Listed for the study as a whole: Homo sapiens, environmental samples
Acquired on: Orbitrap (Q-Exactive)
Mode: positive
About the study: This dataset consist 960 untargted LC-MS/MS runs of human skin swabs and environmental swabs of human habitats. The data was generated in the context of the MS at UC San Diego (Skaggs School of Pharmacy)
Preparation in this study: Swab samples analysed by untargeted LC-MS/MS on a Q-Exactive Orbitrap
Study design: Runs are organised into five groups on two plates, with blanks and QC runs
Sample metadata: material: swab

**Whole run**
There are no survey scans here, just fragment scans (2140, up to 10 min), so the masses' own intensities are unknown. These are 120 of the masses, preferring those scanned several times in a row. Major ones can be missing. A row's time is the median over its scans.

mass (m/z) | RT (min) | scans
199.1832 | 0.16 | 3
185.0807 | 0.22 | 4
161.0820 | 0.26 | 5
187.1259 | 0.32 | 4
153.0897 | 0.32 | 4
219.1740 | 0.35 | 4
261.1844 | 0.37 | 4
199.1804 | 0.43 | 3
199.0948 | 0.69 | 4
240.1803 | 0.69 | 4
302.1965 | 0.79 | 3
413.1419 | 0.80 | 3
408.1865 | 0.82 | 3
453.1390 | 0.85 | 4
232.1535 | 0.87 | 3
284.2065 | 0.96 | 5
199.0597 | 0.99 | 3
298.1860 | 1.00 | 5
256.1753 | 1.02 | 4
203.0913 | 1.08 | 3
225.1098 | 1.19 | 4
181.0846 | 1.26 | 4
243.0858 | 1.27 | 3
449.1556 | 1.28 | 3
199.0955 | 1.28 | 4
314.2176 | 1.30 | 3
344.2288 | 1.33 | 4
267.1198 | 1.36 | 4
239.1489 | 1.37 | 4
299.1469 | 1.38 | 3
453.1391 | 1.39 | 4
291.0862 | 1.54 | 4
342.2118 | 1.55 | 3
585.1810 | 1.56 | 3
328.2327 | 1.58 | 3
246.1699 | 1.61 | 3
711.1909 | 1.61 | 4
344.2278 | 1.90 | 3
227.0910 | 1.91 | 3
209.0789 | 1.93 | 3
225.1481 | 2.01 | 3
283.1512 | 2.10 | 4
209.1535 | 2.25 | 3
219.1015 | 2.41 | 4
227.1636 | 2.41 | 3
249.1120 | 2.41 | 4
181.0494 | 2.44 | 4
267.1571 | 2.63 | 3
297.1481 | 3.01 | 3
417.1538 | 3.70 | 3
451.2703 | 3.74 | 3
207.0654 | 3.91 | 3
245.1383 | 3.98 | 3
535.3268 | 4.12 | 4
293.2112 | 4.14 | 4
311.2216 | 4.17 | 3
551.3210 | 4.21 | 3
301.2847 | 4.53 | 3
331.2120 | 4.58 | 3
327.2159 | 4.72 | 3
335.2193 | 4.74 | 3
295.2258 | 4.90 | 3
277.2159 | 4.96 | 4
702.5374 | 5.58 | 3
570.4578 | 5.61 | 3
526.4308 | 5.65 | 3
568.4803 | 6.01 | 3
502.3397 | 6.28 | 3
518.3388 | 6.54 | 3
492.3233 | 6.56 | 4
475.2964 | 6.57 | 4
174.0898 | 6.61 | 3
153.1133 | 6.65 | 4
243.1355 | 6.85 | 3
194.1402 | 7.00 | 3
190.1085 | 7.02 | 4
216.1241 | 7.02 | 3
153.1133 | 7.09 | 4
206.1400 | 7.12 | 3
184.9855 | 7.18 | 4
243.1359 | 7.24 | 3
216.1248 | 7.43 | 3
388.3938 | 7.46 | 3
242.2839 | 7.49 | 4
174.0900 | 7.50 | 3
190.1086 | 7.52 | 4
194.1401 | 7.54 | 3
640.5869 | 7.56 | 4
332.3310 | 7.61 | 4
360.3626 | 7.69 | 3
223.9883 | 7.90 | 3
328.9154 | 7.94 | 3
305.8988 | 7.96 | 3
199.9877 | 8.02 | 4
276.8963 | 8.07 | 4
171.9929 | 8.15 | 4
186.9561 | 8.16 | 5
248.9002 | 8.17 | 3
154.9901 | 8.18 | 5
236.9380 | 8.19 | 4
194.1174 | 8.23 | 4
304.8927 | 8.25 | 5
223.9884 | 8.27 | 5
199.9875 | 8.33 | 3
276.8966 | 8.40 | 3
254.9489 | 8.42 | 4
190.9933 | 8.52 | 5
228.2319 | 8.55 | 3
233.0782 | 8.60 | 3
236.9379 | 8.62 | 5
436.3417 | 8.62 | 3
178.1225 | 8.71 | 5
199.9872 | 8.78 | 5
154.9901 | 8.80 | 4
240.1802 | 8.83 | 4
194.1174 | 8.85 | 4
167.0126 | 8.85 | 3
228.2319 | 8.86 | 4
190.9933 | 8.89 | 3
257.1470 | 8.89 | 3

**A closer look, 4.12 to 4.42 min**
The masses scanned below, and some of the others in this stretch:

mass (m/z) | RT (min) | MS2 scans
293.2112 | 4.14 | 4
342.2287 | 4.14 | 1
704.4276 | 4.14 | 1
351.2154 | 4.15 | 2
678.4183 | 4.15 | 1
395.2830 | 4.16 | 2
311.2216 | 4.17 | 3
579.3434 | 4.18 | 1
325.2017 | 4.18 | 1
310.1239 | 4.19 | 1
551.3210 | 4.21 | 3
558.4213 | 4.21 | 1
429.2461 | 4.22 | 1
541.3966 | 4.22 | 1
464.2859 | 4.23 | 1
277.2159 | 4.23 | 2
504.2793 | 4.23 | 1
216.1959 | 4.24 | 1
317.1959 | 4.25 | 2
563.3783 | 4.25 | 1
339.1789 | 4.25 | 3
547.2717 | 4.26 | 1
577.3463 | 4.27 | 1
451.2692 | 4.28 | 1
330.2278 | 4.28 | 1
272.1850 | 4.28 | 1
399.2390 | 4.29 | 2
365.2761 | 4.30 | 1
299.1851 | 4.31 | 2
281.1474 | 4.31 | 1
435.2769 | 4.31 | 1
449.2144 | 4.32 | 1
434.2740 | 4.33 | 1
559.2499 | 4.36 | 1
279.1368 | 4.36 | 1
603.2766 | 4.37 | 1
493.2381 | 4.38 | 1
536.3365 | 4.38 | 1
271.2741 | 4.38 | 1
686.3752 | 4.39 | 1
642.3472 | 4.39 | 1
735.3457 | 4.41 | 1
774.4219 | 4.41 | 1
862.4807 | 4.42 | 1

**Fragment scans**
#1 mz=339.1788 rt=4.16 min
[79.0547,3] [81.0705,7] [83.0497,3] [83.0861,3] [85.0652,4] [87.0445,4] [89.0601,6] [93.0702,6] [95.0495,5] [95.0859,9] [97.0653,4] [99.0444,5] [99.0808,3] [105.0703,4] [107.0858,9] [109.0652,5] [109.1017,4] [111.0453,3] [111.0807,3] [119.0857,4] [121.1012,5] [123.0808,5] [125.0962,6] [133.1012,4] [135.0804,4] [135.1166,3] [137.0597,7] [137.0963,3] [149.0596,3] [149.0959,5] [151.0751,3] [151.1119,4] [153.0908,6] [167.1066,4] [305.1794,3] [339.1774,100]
Small ions: 151.1119 C10H15O+, 137.0963 C9H13O+, 135.1166 C10H15+, 125.0962 C8H13O+, 123.0808 C8H11O+, 121.1012 C9H13+, 119.0857 C9H11+, 111.0807 C7H11O+, 109.1017 C8H13+, 109.0652 C7H9O+, 107.0858 C8H11+, 105.0703 C8H9+, 99.0808 C6H11O+, 99.0444 C5H7O2+, 97.0653 C6H9O+, 95.0859 C7H11+, 95.0495 C6H7O+, 93.0702 C7H9+, 89.0601 C4H9O2+, 87.0445 C4H7O2+, 85.0652 C5H9O+, 83.0861 C6H11+, 83.0497 C5H7O+, 81.0705 C6H9+, 79.0547 C6H7+. Tentative formulas, best first: C18H27O6+ 0.49. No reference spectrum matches.

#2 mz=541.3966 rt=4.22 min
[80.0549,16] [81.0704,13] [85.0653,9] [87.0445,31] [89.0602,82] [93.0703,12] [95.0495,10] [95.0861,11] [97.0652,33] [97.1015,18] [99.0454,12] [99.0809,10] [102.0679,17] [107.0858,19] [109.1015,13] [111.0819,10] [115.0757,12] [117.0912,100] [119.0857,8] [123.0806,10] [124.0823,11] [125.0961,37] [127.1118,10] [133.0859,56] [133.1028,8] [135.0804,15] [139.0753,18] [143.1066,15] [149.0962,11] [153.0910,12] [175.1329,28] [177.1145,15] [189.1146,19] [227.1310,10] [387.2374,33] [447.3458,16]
[M+H]+ of C27H56O10; a weak lead is PPG (9), CC(O)COC(C)COC(C)COC(C)COC(C)COC(C)COC(C)COC(C)COC(C)CO or something close to it.
Peak assignments: m/z 81.0704 C6H9+; m/z 85.0653 C5H9O+; m/z 87.0445 C4H7O2+; m/z 89.0602 C4H9O2+; m/z 93.0703 C7H9+; m/z 95.0495 C6H7O+; m/z 95.0861 C7H11+; m/z 97.0652 C6H9O+; m/z 97.1015 C7H13+; m/z 99.0809 C6H11O+; m/z 107.0858 C8H11+; m/z 109.1015 C8H13+; m/z 115.0757 C6H11O2+; m/z 117.0912 C6H13O2+; m/z 119.0857 C9H11+; m/z 123.0806 C8H11O+; m/z 125.0961 C8H13O+; m/z 127.1118 C8H15O+; m/z 135.0804 C9H11O+; m/z 139.0753 C8H11O2+; m/z 143.1066 C8H15O2+; m/z 149.0962 C10H13O+; m/z 153.0910 C9H13O2+; m/z 175.1329 C9H19O3+
Structure candidates for C27H56O10 [M+H]+, most likely first: 0.32 PPG (9), CC(O)COC(C)COC(C)COC(C)COC(C)COC(C)COC(C)COC(C)COC(C)CO; 0.68 something else

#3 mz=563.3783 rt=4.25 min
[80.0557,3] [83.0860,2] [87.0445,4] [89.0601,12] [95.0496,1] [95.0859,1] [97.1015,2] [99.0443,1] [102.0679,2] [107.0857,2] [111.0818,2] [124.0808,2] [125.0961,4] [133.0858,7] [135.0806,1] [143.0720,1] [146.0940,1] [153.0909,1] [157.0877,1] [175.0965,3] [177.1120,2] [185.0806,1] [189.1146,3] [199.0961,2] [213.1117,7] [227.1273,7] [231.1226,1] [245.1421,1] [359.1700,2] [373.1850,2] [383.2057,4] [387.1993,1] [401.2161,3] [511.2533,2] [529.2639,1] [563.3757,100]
Comes out with scan 2, and the two masses fit one molecule, C27H56O10, as [M+H]+ there and [M+Na]+ here. Going by this scan only: Small ions: 135.0806 C9H11O+, 125.0961 C8H13O+, 107.0857 C8H11+, 99.0443 C5H7O2+, 97.1015 C7H13+, 95.0859 C7H11+, 95.0496 C6H7O+, 89.0601 C4H9O2+, 87.0445 C4H7O2+, 83.0860 C6H11+. Formula: undetermined. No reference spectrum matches.

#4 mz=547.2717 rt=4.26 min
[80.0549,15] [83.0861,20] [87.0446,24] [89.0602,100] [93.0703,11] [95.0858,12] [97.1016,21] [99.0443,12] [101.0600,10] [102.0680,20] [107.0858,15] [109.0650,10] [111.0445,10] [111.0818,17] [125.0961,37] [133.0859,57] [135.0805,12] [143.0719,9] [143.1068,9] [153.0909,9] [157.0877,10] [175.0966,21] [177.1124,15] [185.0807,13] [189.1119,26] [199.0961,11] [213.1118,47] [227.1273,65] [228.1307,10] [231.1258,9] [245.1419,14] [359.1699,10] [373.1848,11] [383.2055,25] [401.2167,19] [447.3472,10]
Ion formula probably C26H43O12+. Another ion of the same compound would help confirm this.
Peak assignments: m/z 83.0861 C6H11+; m/z 87.0446 C4H7O2+; m/z 89.0602 C4H9O2+; m/z 93.0703 C7H9+; m/z 95.0858 C7H11+; m/z 97.1016 C7H13+; m/z 99.0443 C5H7O2+; m/z 101.0600 C5H9O2+; m/z 107.0858 C8H11+; m/z 109.0650 C7H9O+; m/z 111.0445 C6H7O2+; m/z 125.0961 C8H13O+; m/z 135.0805 C9H11O+; m/z 143.1068 C8H15O2+; m/z 153.0909 C9H13O2+; m/z 175.0966 C8H15O4+; m/z 177.1124 C8H17O4+; m/z 185.0807 C9H13O4+; m/z 189.1119 C9H17O4+; m/z 199.0961 C10H15O4+; m/z 213.1118 C11H17O4+; m/z 227.1273 C12H19O4+; m/z 359.1699 C17H27O8+ (C9H16O4 lost); m/z 373.1848 C18H29O8+ (C8H14O4 lost); m/z 383.2055 C20H31O7+ (C6H12O5 lost); m/z 401.2167 C20H33O8+ (C6H10O4 lost)

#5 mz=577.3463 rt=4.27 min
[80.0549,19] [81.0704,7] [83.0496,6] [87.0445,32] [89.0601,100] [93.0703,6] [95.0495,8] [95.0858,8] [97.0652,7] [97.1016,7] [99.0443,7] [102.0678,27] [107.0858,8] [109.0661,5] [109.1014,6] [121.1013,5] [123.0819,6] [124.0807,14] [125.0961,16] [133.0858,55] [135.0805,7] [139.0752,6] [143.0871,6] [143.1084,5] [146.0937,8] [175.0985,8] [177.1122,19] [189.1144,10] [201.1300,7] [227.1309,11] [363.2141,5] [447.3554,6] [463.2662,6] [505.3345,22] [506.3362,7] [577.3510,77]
Small ions: 135.0805 C9H11O+, 121.1013 C9H13+, 109.1014 C8H13+, 107.0858 C8H11+, 99.0443 C5H7O2+, 97.1016 C7H13+, 97.0652 C6H9O+, 95.0858 C7H11+, 95.0495 C6H7O+, 93.0703 C7H9+, 89.0601 C4H9O2+, 87.0445 C4H7O2+, 83.0496 C5H7O+, 81.0704 C6H9+. Formula: undetermined. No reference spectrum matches.

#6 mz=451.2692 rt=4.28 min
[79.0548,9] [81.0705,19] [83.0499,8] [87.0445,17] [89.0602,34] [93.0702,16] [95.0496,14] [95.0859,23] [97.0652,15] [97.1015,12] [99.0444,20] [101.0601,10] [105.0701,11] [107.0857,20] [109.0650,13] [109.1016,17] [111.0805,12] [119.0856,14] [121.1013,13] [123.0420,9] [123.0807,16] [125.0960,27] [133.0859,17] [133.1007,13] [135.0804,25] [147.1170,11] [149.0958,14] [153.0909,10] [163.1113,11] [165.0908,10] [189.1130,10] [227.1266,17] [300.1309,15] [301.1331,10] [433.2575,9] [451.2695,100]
Ion formula probably C25H39O7+. A better scan would help confirm this.
Peak assignments: m/z 79.0548 C6H7+; m/z 81.0705 C6H9+; m/z 83.0499 C5H7O+; m/z 87.0445 C4H7O2+; m/z 93.0702 C7H9+; m/z 95.0496 C6H7O+; m/z 95.0859 C7H11+; m/z 97.0652 C6H9O+; m/z 97.1015 C7H13+; m/z 99.0444 C5H7O2+; m/z 101.0601 C5H9O2+; m/z 105.0701 C8H9+; m/z 107.0857 C8H11+; m/z 109.0650 C7H9O+; m/z 109.1016 C8H13+; m/z 111.0805 C7H11O+; m/z 119.0856 C9H11+; m/z 121.1013 C9H13+; m/z 123.0807 C8H11O+; m/z 125.0960 C8H13O+; m/z 135.0804 C9H11O+; m/z 147.1170 C11H15+; m/z 149.0958 C10H13O+; m/z 153.0909 C9H13O2+; m/z 163.1113 C11H15O+; m/z 165.0908 C10H13O2+; m/z 189.1130 C9H17O4+; m/z 433.2575 C25H37O6+ (H2O lost); m/z 451.2695 C25H39O7+ (precursor)

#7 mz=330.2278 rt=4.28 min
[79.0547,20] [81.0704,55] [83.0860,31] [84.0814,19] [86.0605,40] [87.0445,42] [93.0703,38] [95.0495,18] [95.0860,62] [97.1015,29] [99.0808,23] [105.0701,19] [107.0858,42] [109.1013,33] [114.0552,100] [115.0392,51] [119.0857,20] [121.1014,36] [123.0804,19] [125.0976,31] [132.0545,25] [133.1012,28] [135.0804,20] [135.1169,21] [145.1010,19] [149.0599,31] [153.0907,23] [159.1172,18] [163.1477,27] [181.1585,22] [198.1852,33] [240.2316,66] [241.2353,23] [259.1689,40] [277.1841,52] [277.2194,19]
Ion formula probably C17H32NO5+.
Peak assignments: m/z 79.0547 C6H7+; m/z 81.0704 C6H9+; m/z 83.0860 C6H11+; m/z 84.0814 C5H10N+; m/z 86.0605 C4H8NO+; m/z 87.0445 C4H7O2+; m/z 93.0703 C7H9+; m/z 95.0495 C6H7O+; m/z 95.0860 C7H11+; m/z 97.1015 C7H13+; m/z 99.0808 C6H11O+; m/z 105.0701 C8H9+; m/z 107.0858 C8H11+; m/z 109.1013 C8H13+; m/z 114.0552 C5H8NO2+; m/z 115.0392 C5H7O3+; m/z 119.0857 C9H11+; m/z 121.1014 C9H13+; m/z 123.0804 C8H11O+; m/z 135.0804 C9H11O+; m/z 135.1169 C10H15+ (C7H17NO5 lost); m/z 145.1010 C11H13+; m/z 149.0599 C9H9O2+; m/z 153.0907 C9H13O2+ (C8H19NO3 lost); m/z 159.1172 C12H15+; m/z 163.1477 C12H19+ (C5H13NO5 lost); m/z 181.1585 C12H21O+ (C5H11NO4 lost); m/z 198.1852 C12H24NO+ (C5H8O4 lost); m/z 240.2316 C15H30NO+ (C2H2O4 lost); m/z 259.1689 C17H23O2+

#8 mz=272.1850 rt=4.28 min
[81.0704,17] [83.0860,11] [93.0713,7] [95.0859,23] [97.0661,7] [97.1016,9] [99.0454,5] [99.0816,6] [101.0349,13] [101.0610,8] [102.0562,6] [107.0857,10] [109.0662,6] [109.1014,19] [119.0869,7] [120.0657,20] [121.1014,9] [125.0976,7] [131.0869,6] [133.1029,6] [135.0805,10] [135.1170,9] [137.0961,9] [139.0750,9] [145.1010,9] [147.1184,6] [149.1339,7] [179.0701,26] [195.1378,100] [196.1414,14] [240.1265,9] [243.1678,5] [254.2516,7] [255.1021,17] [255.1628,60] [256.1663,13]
Ion formula probably C14H26NO4+.
Peak assignments: m/z 81.0704 C6H9+ (C8H17NO4 lost); m/z 83.0860 C6H11+ (C8H15NO4 lost); m/z 95.0859 C7H11+ (C7H15NO4 lost); m/z 97.1016 C7H13+ (C7H13NO4 lost); m/z 107.0857 C8H11+ (C6H15NO4 lost); m/z 109.1014 C8H13+ (C6H13NO4 lost); m/z 121.1014 C9H13+ (C5H13NO4 lost); m/z 135.0805 C9H11O+; m/z 135.1170 C10H15+ (C4H11NO4 lost); m/z 137.0961 C9H13O+ (C5H13NO3 lost); m/z 139.0750 C8H11O2+ (C6H15NO2 lost); m/z 145.1010 C11H13+; m/z 195.1378 C12H19O2+ (C2H7NO2 lost)

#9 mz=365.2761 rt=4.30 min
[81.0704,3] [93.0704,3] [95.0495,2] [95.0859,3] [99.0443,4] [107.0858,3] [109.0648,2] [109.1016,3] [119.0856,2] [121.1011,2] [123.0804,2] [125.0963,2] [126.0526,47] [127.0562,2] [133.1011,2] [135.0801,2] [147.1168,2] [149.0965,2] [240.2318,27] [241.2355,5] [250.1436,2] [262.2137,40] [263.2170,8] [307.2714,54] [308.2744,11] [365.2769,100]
Likely Lauramidopropyl betaine, CCCCCCCCCCCC(=O)NCCC[N+](C)(C)CC(=O)[O-] or a close isomer (C19H38N2O3, [M+Na]+).
Peak assignments: m/z 81.0704 C6H9+; m/z 93.0704 C7H9+; m/z 95.0859 C7H11+; m/z 99.0443 C5H7O2+; m/z 107.0858 C8H11+; m/z 109.1016 C8H13+; m/z 121.1011 C9H13+; m/z 123.0804 C8H11O+; m/z 125.0963 C8H13O+; m/z 126.0526 C4H9NNaO2+; m/z 135.0801 C9H11O+; m/z 240.2318 C15H30NO+ (C4H8NNaO2 lost); m/z 262.2137 C15H29NNaO+ (C4H9NO2 lost); m/z 307.2714 C17H36N2NaO+ (C2H2O2 lost); m/z 365.2769 C19H38N2NaO3+ (precursor)

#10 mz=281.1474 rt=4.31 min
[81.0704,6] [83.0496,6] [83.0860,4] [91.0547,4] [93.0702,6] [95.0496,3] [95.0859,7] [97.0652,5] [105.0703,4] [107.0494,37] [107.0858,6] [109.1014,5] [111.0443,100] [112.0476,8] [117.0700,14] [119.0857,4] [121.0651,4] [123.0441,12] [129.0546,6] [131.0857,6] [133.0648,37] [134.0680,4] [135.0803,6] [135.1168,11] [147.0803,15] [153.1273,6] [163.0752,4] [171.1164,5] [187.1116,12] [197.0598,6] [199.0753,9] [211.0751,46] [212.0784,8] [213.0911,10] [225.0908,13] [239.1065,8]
Small ions: 111.0443 C6H7O2+, 107.0858 C8H11+, 95.0859 C7H11+, 93.0702 C7H9+, 83.0496 C5H7O+, 81.0704 C6H9+. Formula: undetermined. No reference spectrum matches.

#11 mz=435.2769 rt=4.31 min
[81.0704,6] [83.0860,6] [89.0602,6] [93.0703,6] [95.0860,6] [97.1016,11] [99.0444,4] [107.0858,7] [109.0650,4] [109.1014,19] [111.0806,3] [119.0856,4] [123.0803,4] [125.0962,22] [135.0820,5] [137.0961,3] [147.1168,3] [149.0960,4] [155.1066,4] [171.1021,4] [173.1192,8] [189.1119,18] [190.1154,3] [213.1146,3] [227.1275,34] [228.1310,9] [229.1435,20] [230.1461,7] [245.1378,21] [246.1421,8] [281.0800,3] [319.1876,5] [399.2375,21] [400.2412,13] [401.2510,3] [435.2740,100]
Ion formula probably C21H40NO8+. What was isolated is the M+1 isotope of that ion.

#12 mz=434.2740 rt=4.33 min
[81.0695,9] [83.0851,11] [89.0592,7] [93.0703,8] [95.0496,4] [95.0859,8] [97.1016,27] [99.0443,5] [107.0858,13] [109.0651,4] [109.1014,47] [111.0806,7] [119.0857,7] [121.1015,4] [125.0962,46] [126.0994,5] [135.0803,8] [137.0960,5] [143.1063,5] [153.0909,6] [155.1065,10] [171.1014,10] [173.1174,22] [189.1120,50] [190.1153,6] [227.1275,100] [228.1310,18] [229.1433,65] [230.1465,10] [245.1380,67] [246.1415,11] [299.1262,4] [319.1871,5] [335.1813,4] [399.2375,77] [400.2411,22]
Likely formula C21H36O8 ([M+NH4]+, ion C21H40NO8+).
Peak assignments: m/z 81.0695 C6H9+; m/z 83.0851 C6H11+; m/z 89.0592 C4H9O2+; m/z 93.0703 C7H9+; m/z 95.0496 C6H7O+; m/z 95.0859 C7H11+; m/z 97.1016 C7H13+; m/z 99.0443 C5H7O2+; m/z 107.0858 C8H11+; m/z 109.0651 C7H9O+; m/z 109.1014 C8H13+; m/z 111.0806 C7H11O+; m/z 119.0857 C9H11+; m/z 125.0962 C8H13O+; m/z 135.0803 C9H11O+; m/z 137.0960 C9H13O+; m/z 143.1063 C8H15O2+; m/z 153.0909 C9H13O2+; m/z 155.1065 C9H15O2+; m/z 171.1014 C9H15O3+; m/z 173.1174 C9H17O3+; m/z 189.1120 C9H17O4+; m/z 227.1275 C12H19O4+; m/z 229.1433 C12H21O4+; m/z 245.1380 C12H21O5+ (C9H19NO3 lost); m/z 399.2375 C21H35O7+ (H2O + NH3 lost)

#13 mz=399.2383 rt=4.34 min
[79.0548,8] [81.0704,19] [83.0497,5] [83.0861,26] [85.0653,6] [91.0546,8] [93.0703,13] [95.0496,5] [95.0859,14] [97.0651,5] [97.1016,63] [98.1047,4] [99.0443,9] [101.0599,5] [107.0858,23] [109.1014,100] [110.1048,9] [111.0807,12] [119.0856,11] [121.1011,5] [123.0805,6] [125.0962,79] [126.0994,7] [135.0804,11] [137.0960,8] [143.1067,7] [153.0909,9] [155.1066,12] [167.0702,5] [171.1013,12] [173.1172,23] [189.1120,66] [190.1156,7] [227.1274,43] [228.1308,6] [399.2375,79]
Likely formula C21H34O7 ([M+H]+, ion C21H35O7+).
Peak assignments: m/z 79.0548 C6H7+; m/z 81.0704 C6H9+; m/z 83.0497 C5H7O+; m/z 83.0861 C6H11+; m/z 85.0653 C5H9O+; m/z 91.0546 C7H7+; m/z 93.0703 C7H9+; m/z 95.0496 C6H7O+; m/z 95.0859 C7H11+; m/z 97.0651 C6H9O+; m/z 97.1016 C7H13+; m/z 99.0443 C5H7O2+; m/z 101.0599 C5H9O2+; m/z 107.0858 C8H11+; m/z 109.1014 C8H13+; m/z 111.0807 C7H11O+; m/z 119.0856 C9H11+; m/z 121.1011 C9H13+; m/z 123.0805 C8H11O+; m/z 125.0962 C8H13O+; m/z 135.0804 C9H11O+; m/z 137.0960 C9H13O+; m/z 143.1067 C8H15O2+; m/z 153.0909 C9H13O2+; m/z 155.1066 C9H15O2+; m/z 167.0702 C9H11O3+; m/z 171.1013 C9H15O3+; m/z 173.1172 C9H17O3+; m/z 189.1120 C9H17O4+; m/z 227.1274 C12H19O4+ (C9H16O3 lost); m/z 399.2375 C21H35O7+ (precursor)

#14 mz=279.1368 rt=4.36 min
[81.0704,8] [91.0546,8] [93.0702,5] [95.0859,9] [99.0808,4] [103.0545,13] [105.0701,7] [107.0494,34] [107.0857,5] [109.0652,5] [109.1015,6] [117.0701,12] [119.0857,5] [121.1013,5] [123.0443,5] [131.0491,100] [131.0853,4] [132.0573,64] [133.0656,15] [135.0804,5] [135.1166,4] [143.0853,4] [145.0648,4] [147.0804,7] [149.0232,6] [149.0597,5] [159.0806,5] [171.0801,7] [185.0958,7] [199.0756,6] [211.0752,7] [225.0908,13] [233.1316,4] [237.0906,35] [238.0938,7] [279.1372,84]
Ion formula probably C19H19O2+.
Peak assignments: m/z 81.0704 C6H9+ (C13H10O2 lost); m/z 91.0546 C7H7+ (C12H12O2 lost); m/z 93.0702 C7H9+ (C12H10O2 lost); m/z 95.0859 C7H11+ (C12H8O2 lost); m/z 99.0808 C6H11O+ (C13H8O lost); m/z 103.0545 C8H7+ (C11H12O2 lost); m/z 105.0701 C8H9+ (C11H10O2 lost); m/z 107.0494 C7H7O+ (C12H12O lost); m/z 107.0857 C8H11+ (C11H8O2 lost); m/z 109.0652 C7H9O+ (C12H10O lost); m/z 109.1015 C8H13+ (C11H6O2 lost); m/z 117.0701 C9H9+ (C10H10O2 lost); m/z 119.0857 C9H11+ (C10H8O2 lost); m/z 121.1013 C9H13+ (C10H6O2 lost); m/z 123.0443 C7H7O2+ (C12H12 lost); m/z 131.0491 C9H7O+ (C10H12O lost); m/z 131.0853 C10H11+ (C9H8O2 lost); m/z 132.0573 C9H8O+•; m/z 133.0656 C9H9O+ (C10H10O lost); m/z 135.0804 C9H11O+ (C10H8O lost); m/z 143.0853 C11H11+ (C8H8O2 lost); m/z 145.0648 C10H9O+ (C9H10O lost); m/z 147.0804 C10H11O+ (C9H8O lost); m/z 149.0597 C9H9O2+ (C10H10 lost); m/z 159.0806 C11H11O+ (C8H8O lost); m/z 171.0801 C12H11O+ (C7H8O lost); m/z 185.0958 C13H13O+ (C6H6O lost); m/z 199.0756 C13H11O2+ (C6H8 lost); m/z 211.0752 C14H11O2+ (C5H8 lost); m/z 225.0908 C15H13O2+ (C4H6 lost); m/z 237.0906 C16H13O2+ (C3H6 lost); m/z 279.1372 C19H19O2+ (precursor)

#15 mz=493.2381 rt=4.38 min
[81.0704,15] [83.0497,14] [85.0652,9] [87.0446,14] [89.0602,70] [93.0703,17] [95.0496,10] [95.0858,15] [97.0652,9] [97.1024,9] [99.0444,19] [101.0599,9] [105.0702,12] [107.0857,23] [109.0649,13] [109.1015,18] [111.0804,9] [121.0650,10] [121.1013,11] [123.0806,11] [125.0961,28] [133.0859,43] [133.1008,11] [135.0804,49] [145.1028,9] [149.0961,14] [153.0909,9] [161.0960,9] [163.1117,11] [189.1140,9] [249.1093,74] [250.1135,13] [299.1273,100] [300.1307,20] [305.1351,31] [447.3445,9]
Ion formula probably C24H38NaO9+. A better scan would help confirm this.
Peak assignments: m/z 81.0704 C6H9+; m/z 83.0497 C5H7O+; m/z 85.0652 C5H9O+; m/z 87.0446 C4H7O2+; m/z 89.0602 C4H9O2+; m/z 93.0703 C7H9+; m/z 95.0496 C6H7O+; m/z 95.0858 C7H11+; m/z 97.0652 C6H9O+; m/z 99.0444 C5H7O2+; m/z 101.0599 C5H9O2+; m/z 105.0702 C8H9+; m/z 107.0857 C8H11+; m/z 109.0649 C7H9O+; m/z 109.1015 C8H13+; m/z 111.0804 C7H11O+; m/z 121.0650 C8H9O+; m/z 121.1013 C9H13+; m/z 123.0806 C8H11O+; m/z 125.0961 C8H13O+; m/z 135.0804 C9H11O+; m/z 149.0961 C10H13O+; m/z 153.0909 C9H13O2+; m/z 161.0960 C11H13O+; m/z 163.1117 C11H15O+; m/z 249.1093 C12H18NaO4+; m/z 305.1351 C15H22NaO5+ (C9H16O4 lost)

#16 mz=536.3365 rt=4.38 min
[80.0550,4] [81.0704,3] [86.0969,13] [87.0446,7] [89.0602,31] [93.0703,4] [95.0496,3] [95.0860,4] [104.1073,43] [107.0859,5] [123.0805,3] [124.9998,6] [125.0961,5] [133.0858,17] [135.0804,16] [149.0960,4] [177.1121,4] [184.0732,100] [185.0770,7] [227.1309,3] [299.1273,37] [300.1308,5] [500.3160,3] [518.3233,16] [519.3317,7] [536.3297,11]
Tentatively the lipid LPC 18:2;O (C26H50NO8P, [M+H]+).
Peak assignments: m/z 86.0969 C5H12N+; m/z 87.0446 C4H7O2+; m/z 89.0602 C4H9O2+; m/z 93.0703 C7H9+; m/z 95.0860 C7H11+; m/z 104.1073 C5H14NO+; m/z 107.0859 C8H11+; m/z 124.9998 C2H6O4P+; m/z 125.0961 C8H13O+; m/z 135.0804 C9H11O+; m/z 177.1121 C8H17O4+; m/z 184.0732 C5H15NO4P+; m/z 299.1273 C11H24O7P+; m/z 518.3233 C26H49NO7P+ (H2O lost); m/z 536.3297 C26H51NO8P+ (precursor)

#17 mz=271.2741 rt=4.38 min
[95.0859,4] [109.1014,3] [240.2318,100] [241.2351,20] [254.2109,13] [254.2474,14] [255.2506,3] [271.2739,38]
[M+H]+ of C16H34N2O; a weak lead is N-[3-(methylamino)propyl]dodecanamide, CCCCCCCCCCCC(=O)NCCCNC or something close to it.
Peak assignments: m/z 95.0859 C7H11+; m/z 240.2318 C15H30NO+ (CH5N lost); m/z 254.2474 C16H32NO+ (NH3 lost); m/z 271.2739 C16H35N2O+ (precursor)

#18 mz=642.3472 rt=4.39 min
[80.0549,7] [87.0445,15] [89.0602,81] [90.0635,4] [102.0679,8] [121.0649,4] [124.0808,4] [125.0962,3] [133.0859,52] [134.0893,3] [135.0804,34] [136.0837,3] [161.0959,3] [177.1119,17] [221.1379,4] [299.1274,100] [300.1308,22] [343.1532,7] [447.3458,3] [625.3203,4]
Ion formula probably C32H52NO12+.
Peak assignments: m/z 87.0445 C4H7O2+; m/z 89.0602 C4H9O2+; m/z 121.0649 C8H9O+; m/z 135.0804 C9H11O+; m/z 177.1119 C8H17O4+; m/z 221.1379 C10H21O5+; m/z 299.1274 C18H19O4+; m/z 343.1532 C20H23O5+; m/z 625.3203 C32H49O12+ (NH3 lost)
Structure candidates for C32H48O12 [M+NH4]+, most likely first: 0.10 CC(C)(c1ccc(O)cc1)c1ccc(OC(=O)OCCOCCOCCOCCOCCOCCOCCOCCO)cc1 (in silico); 0.90 something else

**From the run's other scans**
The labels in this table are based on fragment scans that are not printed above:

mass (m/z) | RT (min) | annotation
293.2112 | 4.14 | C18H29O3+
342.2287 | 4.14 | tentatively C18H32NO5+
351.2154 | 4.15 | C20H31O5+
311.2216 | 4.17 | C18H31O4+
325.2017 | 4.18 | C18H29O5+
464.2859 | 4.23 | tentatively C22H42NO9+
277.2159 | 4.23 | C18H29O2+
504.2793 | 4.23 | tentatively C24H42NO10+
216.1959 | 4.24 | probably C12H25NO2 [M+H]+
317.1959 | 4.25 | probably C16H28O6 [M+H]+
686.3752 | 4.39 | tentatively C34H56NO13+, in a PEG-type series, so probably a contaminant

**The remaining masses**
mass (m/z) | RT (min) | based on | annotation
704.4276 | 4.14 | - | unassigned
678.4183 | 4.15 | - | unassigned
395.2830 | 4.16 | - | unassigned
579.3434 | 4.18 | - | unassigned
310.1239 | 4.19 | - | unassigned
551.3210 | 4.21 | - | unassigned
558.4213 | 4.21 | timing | probably [M+NH4]+ of the molecule that gives 541.3966 (tentatively PPG (9) or an isomer), usually a lab contaminant
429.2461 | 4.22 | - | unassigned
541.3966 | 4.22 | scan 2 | tentatively PPG (9) or an isomer, C27H56O10 [M+H]+, usually a lab contaminant
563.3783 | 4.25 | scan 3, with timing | probably [M+Na]+ of the molecule that gives 541.3966 (tentatively PPG (9) or an isomer), usually a lab contaminant
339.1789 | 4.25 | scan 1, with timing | probably [M+Na]+ of the molecule that gives 317.1959 (C16H28O6)
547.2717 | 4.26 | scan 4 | tentatively C26H43O12+
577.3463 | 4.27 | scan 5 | unassigned
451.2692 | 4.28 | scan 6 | tentatively C25H39O7+
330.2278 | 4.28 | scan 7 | tentatively C17H32NO5+
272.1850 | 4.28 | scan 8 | tentatively C14H26NO4+
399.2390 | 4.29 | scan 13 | probably C21H34O7 [M+H]+
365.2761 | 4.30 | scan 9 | likely Lauramidopropyl betaine or an isomer, C19H38N2O3 [M+Na]+, usually a lab contaminant
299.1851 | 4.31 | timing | probably [M+H-H2O]+ of the molecule that gives 317.1959 (C16H28O6)
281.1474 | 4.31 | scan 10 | unassigned
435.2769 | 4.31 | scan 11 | perhaps an isotope peak of C21H40NO8+
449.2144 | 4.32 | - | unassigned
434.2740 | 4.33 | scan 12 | probably C21H36O8 [M+NH4]+
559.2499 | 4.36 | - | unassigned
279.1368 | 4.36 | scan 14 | tentatively C19H19O2+
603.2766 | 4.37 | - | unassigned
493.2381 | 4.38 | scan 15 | tentatively C24H38NaO9+
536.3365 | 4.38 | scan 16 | tentatively LPC 18:2;O, C26H50NO8P [M+H]+
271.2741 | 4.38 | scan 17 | tentatively N-[3-(methylamino)propyl]dodecanamide or an isomer, C16H34N2O [M+H]+, usually a lab contaminant
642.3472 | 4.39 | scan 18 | tentatively C32H52NO12+, in a PEG-type series, so probably a contaminant
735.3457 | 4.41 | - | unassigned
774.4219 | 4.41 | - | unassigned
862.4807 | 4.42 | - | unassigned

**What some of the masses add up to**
- At 4.22 min, 3 masses probably come from one molecule, tentatively PPG (9) or an isomer (C27H56O10), usually a lab contaminant: 541.3966 [M+H]+, 563.3783 [M+Na]+ and 558.4213 [M+NH4]+.
- At 4.25 min, 3 masses probably come from one molecule, C16H28O6: 317.1959 [M+H]+, 339.1789 [M+Na]+ and 299.1851 [M+H-H2O]+.